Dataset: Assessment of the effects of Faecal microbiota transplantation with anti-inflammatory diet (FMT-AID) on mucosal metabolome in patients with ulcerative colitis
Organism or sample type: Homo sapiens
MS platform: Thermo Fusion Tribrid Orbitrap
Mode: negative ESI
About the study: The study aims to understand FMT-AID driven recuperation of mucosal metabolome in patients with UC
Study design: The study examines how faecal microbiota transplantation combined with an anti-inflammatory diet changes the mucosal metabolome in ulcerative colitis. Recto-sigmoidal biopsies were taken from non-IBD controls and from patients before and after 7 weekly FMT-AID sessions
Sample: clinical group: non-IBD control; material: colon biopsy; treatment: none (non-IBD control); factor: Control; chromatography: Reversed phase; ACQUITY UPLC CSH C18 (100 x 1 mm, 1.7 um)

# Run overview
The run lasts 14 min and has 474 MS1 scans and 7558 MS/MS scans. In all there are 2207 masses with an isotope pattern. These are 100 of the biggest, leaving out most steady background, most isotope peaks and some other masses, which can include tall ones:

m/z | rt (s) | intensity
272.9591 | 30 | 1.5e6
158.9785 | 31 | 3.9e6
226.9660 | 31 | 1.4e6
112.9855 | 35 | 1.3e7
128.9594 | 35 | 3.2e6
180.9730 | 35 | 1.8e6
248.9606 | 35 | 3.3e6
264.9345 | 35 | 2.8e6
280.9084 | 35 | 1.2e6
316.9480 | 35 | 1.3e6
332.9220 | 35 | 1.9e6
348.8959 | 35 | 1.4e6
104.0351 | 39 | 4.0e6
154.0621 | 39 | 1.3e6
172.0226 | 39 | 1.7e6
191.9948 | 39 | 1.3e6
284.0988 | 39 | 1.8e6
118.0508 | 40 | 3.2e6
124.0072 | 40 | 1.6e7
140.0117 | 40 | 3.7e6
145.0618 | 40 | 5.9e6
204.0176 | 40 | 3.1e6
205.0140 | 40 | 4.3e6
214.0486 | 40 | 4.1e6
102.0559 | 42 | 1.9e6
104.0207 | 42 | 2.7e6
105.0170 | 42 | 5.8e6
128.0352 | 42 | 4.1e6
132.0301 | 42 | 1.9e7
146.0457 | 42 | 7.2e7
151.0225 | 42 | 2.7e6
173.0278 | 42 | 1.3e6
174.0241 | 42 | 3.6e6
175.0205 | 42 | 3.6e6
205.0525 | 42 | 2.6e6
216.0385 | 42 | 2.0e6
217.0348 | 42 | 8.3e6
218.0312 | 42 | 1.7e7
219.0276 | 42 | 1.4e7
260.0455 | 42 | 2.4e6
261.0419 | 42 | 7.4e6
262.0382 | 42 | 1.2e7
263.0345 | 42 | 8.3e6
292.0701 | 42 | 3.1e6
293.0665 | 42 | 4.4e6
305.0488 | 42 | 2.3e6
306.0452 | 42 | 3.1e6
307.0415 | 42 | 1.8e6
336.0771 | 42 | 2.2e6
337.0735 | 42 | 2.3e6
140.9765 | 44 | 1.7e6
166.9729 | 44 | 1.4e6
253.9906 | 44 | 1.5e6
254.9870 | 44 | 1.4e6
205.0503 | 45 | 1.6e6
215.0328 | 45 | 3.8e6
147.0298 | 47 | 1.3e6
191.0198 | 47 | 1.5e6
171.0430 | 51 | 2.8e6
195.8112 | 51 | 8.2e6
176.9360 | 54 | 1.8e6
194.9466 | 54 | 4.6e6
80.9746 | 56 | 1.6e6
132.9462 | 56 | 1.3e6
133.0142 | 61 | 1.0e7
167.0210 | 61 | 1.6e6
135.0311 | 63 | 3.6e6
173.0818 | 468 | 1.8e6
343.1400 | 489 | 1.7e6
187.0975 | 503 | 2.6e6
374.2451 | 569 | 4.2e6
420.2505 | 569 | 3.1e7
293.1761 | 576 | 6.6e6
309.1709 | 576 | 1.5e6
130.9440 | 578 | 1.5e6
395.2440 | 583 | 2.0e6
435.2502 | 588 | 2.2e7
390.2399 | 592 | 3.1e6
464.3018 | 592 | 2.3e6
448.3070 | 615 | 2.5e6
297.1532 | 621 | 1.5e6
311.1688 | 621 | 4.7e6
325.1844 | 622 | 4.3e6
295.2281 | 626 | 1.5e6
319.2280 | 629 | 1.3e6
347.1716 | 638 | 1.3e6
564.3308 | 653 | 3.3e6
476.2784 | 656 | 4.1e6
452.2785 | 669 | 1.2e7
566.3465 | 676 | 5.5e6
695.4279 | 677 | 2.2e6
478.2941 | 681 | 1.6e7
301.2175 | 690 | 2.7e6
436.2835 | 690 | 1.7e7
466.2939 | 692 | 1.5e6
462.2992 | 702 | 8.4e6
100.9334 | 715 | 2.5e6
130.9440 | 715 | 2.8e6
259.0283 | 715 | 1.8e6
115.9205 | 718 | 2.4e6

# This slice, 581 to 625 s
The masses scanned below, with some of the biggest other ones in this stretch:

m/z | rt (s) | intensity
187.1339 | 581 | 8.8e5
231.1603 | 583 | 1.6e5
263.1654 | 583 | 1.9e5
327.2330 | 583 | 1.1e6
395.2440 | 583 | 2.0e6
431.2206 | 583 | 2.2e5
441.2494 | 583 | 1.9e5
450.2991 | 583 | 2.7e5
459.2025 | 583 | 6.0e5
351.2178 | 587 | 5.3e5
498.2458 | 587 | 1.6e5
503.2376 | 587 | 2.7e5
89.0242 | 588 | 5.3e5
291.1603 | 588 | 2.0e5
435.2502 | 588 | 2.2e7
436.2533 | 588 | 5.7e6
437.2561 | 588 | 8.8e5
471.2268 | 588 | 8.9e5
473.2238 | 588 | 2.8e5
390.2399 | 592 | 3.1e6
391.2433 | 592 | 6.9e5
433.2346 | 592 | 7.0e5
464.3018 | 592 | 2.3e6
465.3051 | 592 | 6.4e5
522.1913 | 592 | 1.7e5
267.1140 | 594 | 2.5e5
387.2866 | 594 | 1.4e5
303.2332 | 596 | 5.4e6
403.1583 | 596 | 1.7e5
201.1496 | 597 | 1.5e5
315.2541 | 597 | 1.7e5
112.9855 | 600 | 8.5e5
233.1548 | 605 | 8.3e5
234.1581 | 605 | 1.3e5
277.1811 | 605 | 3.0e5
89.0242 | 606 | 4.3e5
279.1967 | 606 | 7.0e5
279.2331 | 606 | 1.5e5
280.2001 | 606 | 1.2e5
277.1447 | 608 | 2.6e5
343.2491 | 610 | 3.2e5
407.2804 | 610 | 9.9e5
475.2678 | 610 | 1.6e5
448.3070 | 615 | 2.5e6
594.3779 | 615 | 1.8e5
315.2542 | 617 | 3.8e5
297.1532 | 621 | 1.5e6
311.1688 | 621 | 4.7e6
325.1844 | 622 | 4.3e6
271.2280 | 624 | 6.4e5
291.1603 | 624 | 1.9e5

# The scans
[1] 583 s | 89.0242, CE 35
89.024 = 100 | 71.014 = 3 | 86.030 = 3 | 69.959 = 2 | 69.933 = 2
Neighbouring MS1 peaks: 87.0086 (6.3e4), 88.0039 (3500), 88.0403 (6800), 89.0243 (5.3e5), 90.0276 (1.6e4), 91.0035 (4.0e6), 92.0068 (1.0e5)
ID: Tentative composition C3H5O3-. May be an in-source fragment.

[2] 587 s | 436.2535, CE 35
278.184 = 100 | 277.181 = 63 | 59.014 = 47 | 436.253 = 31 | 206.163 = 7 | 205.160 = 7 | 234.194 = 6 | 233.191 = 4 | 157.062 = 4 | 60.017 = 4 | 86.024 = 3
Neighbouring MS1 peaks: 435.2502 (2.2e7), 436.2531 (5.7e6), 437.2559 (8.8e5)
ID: Likely formula C23H36N2O6 ([M-H]-, ion C23H35N2O6-). Likely class: Carboxylic acids and derivatives. The selected precursor is its M+1 isotope peak.

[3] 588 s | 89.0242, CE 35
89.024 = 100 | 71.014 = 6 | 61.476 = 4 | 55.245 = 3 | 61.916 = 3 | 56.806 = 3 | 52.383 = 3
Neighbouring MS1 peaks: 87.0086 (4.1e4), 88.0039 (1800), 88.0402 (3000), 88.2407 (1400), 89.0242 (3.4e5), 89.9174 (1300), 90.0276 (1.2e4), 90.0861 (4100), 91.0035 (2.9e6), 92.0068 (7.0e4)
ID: The ion is C3H5O3-. A better scan would help confirm this.

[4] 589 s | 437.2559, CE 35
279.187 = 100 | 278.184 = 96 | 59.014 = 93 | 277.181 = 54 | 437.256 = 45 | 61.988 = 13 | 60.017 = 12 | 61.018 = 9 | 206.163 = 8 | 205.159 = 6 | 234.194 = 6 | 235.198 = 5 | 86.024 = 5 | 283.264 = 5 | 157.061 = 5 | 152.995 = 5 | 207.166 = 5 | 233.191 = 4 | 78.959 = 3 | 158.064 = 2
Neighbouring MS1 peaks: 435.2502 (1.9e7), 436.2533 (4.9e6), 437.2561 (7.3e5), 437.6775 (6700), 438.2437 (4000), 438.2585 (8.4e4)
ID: No confident match or formula.

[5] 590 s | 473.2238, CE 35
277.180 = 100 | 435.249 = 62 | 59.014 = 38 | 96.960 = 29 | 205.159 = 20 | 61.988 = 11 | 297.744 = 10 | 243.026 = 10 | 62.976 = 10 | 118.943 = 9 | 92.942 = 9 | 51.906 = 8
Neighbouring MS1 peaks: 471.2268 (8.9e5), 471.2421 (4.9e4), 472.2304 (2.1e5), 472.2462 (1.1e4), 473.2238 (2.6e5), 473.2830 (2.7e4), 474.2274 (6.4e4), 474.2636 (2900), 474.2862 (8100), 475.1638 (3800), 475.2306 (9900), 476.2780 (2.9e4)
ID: Tentative composition C23H36ClN2O6-. The selected precursor is its M+2 isotope peak.

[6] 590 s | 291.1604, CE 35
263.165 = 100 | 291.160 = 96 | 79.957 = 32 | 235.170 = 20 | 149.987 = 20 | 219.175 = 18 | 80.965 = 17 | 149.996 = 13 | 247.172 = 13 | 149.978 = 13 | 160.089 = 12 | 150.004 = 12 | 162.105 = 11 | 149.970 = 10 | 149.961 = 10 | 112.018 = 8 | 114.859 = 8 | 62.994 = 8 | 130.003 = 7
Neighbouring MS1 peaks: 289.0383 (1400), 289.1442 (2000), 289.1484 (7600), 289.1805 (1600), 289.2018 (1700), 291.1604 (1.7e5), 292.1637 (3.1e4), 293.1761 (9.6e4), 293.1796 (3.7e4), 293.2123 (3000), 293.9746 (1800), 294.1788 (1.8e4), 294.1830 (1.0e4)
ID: Tentative composition C17H23O4-. A better scan would help confirm this.
Peak formulas, by exact mass:
  291.160 precursor
  263.165 C16H23O3- loss of CO
  235.170 C15H23O2- loss of C2O2
  219.175 C15H23O- loss of C2O3
  162.105 C11H14O-•
  160.089 C11H12O-•

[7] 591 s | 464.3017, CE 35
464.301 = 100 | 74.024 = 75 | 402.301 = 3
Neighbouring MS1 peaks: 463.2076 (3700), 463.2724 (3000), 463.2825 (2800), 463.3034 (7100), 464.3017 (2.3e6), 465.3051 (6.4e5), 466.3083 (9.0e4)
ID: Likely formula C26H43NO6 ([M-H]-, ion C26H42NO6-). Likely class: Steroids and steroid derivatives.
Possible structures for C26H43NO6 [M-H]- (probability):
  glycohyocholic acid, CC(CCC(=O)NCC(=O)O)C1CCC2C3C(O)C(O)C4CC(O)CCC4(C)C3CCC12C: 16%
  glycocholic acid, CC(CCC(=O)NCC(=O)O)C1CCC2C3C(O)CC4CC(O)CCC4(C)C3CC(O)C12C: 15%
  CC(CCC(=O)NCC(=O)O)C1CCC2C3(O)CCC4CC(O)CCC4(C)C3CC(O)C12C: 3%
  none of these: 66%
Peak formulas, by exact mass:
  464.301 precursor
  402.301 C25H40NO3- loss of CH2O3
  74.024 C2H4NO2-

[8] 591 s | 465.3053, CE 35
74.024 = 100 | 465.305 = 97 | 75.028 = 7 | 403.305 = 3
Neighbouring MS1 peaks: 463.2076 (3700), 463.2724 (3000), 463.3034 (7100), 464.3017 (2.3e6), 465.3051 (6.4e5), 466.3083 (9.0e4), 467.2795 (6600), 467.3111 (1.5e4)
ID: [M-H]- of C26H43NO6; probably glycocholic acid, CC(CCC(=O)NCC(=O)O)C1CCC2C3C(O)CC4CC(O)CCC4(C)C3CC(O)C12C or a near isomer. The selected precursor is its M+1 isotope peak.

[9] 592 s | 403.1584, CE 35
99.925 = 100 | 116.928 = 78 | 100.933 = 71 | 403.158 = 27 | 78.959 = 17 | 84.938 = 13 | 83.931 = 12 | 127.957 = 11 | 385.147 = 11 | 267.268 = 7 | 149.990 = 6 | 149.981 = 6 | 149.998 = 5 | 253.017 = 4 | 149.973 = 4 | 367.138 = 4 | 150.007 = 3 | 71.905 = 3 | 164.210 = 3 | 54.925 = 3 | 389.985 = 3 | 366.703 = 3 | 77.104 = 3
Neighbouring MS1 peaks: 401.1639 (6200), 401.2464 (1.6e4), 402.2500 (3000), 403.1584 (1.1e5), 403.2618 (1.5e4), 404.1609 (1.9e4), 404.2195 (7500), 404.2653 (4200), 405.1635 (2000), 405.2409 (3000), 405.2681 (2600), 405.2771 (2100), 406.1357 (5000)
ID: Reads as iron adduct ion (FeC18H34NO3Cl-).

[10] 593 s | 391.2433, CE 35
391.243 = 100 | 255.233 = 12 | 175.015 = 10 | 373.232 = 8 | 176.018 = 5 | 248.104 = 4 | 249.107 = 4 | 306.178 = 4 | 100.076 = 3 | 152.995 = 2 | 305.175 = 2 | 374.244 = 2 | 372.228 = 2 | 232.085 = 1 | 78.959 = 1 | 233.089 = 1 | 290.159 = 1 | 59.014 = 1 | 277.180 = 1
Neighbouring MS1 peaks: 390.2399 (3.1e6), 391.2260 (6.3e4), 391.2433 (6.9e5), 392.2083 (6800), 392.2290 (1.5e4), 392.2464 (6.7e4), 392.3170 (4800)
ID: Tentative composition C21H32N3O4-. The selected precursor is its M+1 isotope peak.

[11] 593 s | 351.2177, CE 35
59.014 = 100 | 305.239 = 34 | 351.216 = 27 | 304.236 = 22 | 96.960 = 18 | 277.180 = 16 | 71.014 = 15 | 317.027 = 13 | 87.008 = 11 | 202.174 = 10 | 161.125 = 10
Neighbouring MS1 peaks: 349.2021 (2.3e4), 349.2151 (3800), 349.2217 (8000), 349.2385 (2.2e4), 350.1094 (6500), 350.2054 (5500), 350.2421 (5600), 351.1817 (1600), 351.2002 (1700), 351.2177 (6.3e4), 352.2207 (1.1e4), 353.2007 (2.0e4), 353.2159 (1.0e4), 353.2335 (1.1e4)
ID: The ion is C20H31O5-.
Peak formulas, by exact mass:
  351.216 precursor
  277.180 C17H25O3- loss of C3H6O2
  87.008 C3H3O3-
  71.014 C3H3O2-
  59.014 C2H3O2-

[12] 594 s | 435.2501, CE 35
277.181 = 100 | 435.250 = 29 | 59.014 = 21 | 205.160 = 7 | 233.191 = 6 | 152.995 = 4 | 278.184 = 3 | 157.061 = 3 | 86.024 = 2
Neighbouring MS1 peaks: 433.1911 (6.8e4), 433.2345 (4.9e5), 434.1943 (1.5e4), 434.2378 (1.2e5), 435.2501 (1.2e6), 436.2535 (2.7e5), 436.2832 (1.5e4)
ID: Likely formula C23H36N2O6 ([M-H]-, ion C23H35N2O6-).
Possible structures for C23H36N2O6 [M-H]- (probability):
  CC(C)(C)c1cc(CCC(=O)OCCNC(=O)C(=O)NCCO)cc(C(C)(C)C)c1O (in silico): 22%
  none of these: 78%
Peak formulas, by exact mass:
  435.250 precursor
  277.181 C17H25O3-
  233.191 C16H25O-
  205.160 C14H21O-
  59.014 C2H3O2-

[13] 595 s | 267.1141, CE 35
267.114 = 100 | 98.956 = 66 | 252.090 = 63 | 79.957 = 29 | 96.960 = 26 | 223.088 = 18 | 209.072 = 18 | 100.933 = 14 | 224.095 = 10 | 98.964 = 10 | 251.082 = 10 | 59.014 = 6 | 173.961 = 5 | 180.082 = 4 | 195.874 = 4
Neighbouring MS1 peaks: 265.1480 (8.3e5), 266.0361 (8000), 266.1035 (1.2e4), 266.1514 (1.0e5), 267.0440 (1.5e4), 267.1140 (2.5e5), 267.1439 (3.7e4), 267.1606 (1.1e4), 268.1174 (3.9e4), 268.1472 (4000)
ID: Likely formula C16H16N2O2 ([M-H]-, ion C16H15N2O2-).

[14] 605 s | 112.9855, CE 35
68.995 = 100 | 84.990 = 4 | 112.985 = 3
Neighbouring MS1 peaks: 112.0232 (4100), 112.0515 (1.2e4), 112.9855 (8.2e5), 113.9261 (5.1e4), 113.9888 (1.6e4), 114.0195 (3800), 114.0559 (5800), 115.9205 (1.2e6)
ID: Likely formula C2HF3O2 ([M-H]-, ion C2F3O2-). A better scan would help confirm this.
Possible structures for C2HF3O2 [M-H]- (probability):
  Trifluoroacetic acid, O=C(O)C(F)(F)F: 45%
  2,2-difluoro-2-hydroxyacetyl fluoride, O=C(F)C(O)(F)F: 15%
  none of these: 40%
Peak formulas, by exact mass:
  112.985 precursor
  84.990 CF3O- loss of CO
  68.995 CF3- loss of CO2

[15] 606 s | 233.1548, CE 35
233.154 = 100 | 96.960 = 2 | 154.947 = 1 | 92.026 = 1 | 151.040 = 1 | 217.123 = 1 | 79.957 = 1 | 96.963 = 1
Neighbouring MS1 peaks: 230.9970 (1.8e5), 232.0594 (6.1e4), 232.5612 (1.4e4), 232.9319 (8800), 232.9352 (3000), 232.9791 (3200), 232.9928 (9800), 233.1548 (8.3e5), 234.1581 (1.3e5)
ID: Tentative composition C15H21O2-.

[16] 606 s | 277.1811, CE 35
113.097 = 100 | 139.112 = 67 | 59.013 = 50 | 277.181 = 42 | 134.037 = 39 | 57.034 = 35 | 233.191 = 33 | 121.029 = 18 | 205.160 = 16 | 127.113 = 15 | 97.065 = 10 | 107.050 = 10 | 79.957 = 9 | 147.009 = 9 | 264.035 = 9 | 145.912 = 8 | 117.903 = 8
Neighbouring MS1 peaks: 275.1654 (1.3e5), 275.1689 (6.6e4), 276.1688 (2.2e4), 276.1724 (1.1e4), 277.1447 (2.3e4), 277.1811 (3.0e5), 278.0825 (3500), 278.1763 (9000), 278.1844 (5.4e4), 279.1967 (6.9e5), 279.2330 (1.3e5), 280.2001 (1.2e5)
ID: A weak lead: FA 17:4;O, C17H26O3, [M-H]-.
Peak formulas, by exact mass:
  277.181 precursor
  233.191 C16H25O- loss of CO2
  205.160 C14H21O- loss of C3H4O2
  139.112 C9H15O-
  134.037 C8H6O2-•
  127.113 C8H15O-
  121.029 C7H5O2-
  113.097 C7H13O-
  107.050 C7H7O-
  97.065 C6H9O-
  59.013 C2H3O2-
  57.034 C3H5O-

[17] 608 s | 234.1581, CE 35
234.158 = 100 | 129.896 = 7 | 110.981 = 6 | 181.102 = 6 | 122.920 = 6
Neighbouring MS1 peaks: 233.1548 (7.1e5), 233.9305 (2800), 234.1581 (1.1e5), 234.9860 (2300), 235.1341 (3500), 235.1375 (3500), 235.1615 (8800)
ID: Tentative composition C15H21O2-. The selected precursor is its M+1 isotope peak.

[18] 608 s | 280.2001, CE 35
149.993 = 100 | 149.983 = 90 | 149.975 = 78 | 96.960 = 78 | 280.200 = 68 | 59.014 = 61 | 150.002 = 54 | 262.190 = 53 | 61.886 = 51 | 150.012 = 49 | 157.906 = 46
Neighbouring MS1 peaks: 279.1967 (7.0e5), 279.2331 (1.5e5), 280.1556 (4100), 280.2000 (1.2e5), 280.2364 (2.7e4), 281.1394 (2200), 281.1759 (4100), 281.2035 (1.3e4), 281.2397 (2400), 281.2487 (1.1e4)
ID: The ion is C17H27O3-. The selected precursor is its M+1 isotope peak.

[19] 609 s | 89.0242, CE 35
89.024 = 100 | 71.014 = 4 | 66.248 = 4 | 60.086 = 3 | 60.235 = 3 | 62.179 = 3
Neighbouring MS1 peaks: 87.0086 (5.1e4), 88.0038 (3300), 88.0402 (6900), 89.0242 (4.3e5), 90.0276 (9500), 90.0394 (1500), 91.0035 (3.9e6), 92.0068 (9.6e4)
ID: Likely formula C3H6O3 ([M-H]-, ion C3H5O3-).

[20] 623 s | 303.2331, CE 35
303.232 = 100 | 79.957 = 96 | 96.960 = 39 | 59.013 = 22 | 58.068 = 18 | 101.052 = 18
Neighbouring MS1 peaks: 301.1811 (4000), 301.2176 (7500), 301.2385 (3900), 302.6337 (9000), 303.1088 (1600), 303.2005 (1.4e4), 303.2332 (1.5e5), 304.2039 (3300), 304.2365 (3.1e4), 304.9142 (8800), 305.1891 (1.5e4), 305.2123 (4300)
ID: Tentative composition C20H31O2-. A better scan would help confirm this.

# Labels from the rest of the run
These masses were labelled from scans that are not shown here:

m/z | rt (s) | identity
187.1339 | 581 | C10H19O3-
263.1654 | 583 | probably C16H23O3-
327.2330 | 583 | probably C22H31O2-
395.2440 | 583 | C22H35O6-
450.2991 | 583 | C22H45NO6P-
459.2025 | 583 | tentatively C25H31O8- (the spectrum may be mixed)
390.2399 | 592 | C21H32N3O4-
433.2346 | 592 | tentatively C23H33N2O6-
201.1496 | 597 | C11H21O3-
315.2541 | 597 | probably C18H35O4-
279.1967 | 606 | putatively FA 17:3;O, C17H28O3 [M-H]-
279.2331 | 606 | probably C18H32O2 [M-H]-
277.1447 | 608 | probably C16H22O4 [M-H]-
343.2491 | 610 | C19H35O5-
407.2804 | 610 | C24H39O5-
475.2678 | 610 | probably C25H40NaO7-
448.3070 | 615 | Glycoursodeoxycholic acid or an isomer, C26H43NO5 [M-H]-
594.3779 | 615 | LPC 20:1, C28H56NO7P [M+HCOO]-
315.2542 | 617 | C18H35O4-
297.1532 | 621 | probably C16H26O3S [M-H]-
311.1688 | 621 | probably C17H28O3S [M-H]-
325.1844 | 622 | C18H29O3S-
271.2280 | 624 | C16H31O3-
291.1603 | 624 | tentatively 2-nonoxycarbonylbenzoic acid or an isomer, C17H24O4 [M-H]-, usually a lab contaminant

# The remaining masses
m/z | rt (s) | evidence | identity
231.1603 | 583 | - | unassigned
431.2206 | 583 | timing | probably [M+Cl]- of the molecule that gives 395.2440 (C22H36O6)
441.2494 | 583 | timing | probably [M+HCOO]- of the molecule that gives 395.2440 (C22H36O6)
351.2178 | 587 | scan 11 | C20H31O5-
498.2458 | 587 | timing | probably [M+NO3]- of the molecule that gives 435.2502 (C23H36N2O6)
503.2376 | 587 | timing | probably [M-H+HCOONa]- of the molecule that gives 435.2502 (C23H36N2O6)
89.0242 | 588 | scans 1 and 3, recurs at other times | tentatively C3H5O3- (perhaps background, or a peak's tail)
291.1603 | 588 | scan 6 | tentatively C17H23O4-
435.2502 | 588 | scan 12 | probably C23H36N2O6 [M-H]-
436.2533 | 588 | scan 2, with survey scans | probably an isotope peak of 435.2502
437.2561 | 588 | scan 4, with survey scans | probably an isotope peak of 435.2502
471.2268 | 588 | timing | probably [M+Cl]- of the molecule that gives 435.2502 (C23H36N2O6)
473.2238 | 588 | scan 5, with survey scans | probably an isotope peak of 471.2268
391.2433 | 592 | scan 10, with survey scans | probably an isotope peak of 390.2399
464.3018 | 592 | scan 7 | probably C26H43NO6 [M-H]-
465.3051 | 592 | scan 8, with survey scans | probably an isotope peak of 464.3018
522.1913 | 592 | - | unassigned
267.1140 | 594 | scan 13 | probably C16H16N2O2 [M-H]-
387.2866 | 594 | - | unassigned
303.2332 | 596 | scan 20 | tentatively C20H31O2-
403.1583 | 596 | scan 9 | probably an iron adduct ion
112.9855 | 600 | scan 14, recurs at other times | probably C2HF3O2 [M-H]- (perhaps background, or a peak's tail)
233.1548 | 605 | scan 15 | tentatively C15H21O2-
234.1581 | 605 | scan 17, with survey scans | probably an isotope peak of 233.1548
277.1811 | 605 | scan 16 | tentatively FA 17:4;O, C17H26O3 [M-H]-
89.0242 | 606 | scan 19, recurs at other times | probably C3H6O3 [M-H]- (perhaps background, or a peak's tail)
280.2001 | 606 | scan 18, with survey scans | probably an isotope peak of 279.1967

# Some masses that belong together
- At 583 s, 3 masses probably come from one molecule, C22H36O6: 395.2440 [M-H]-, 441.2494 [M+HCOO]- and 431.2206 [M+Cl]-.
- At 588 s, 4 masses probably come from one molecule, C23H36N2O6: 435.2502 [M-H]-, 471.2268 [M+Cl]-, 498.2458 [M+NO3]- and 503.2376 [M-H+HCOONa]-.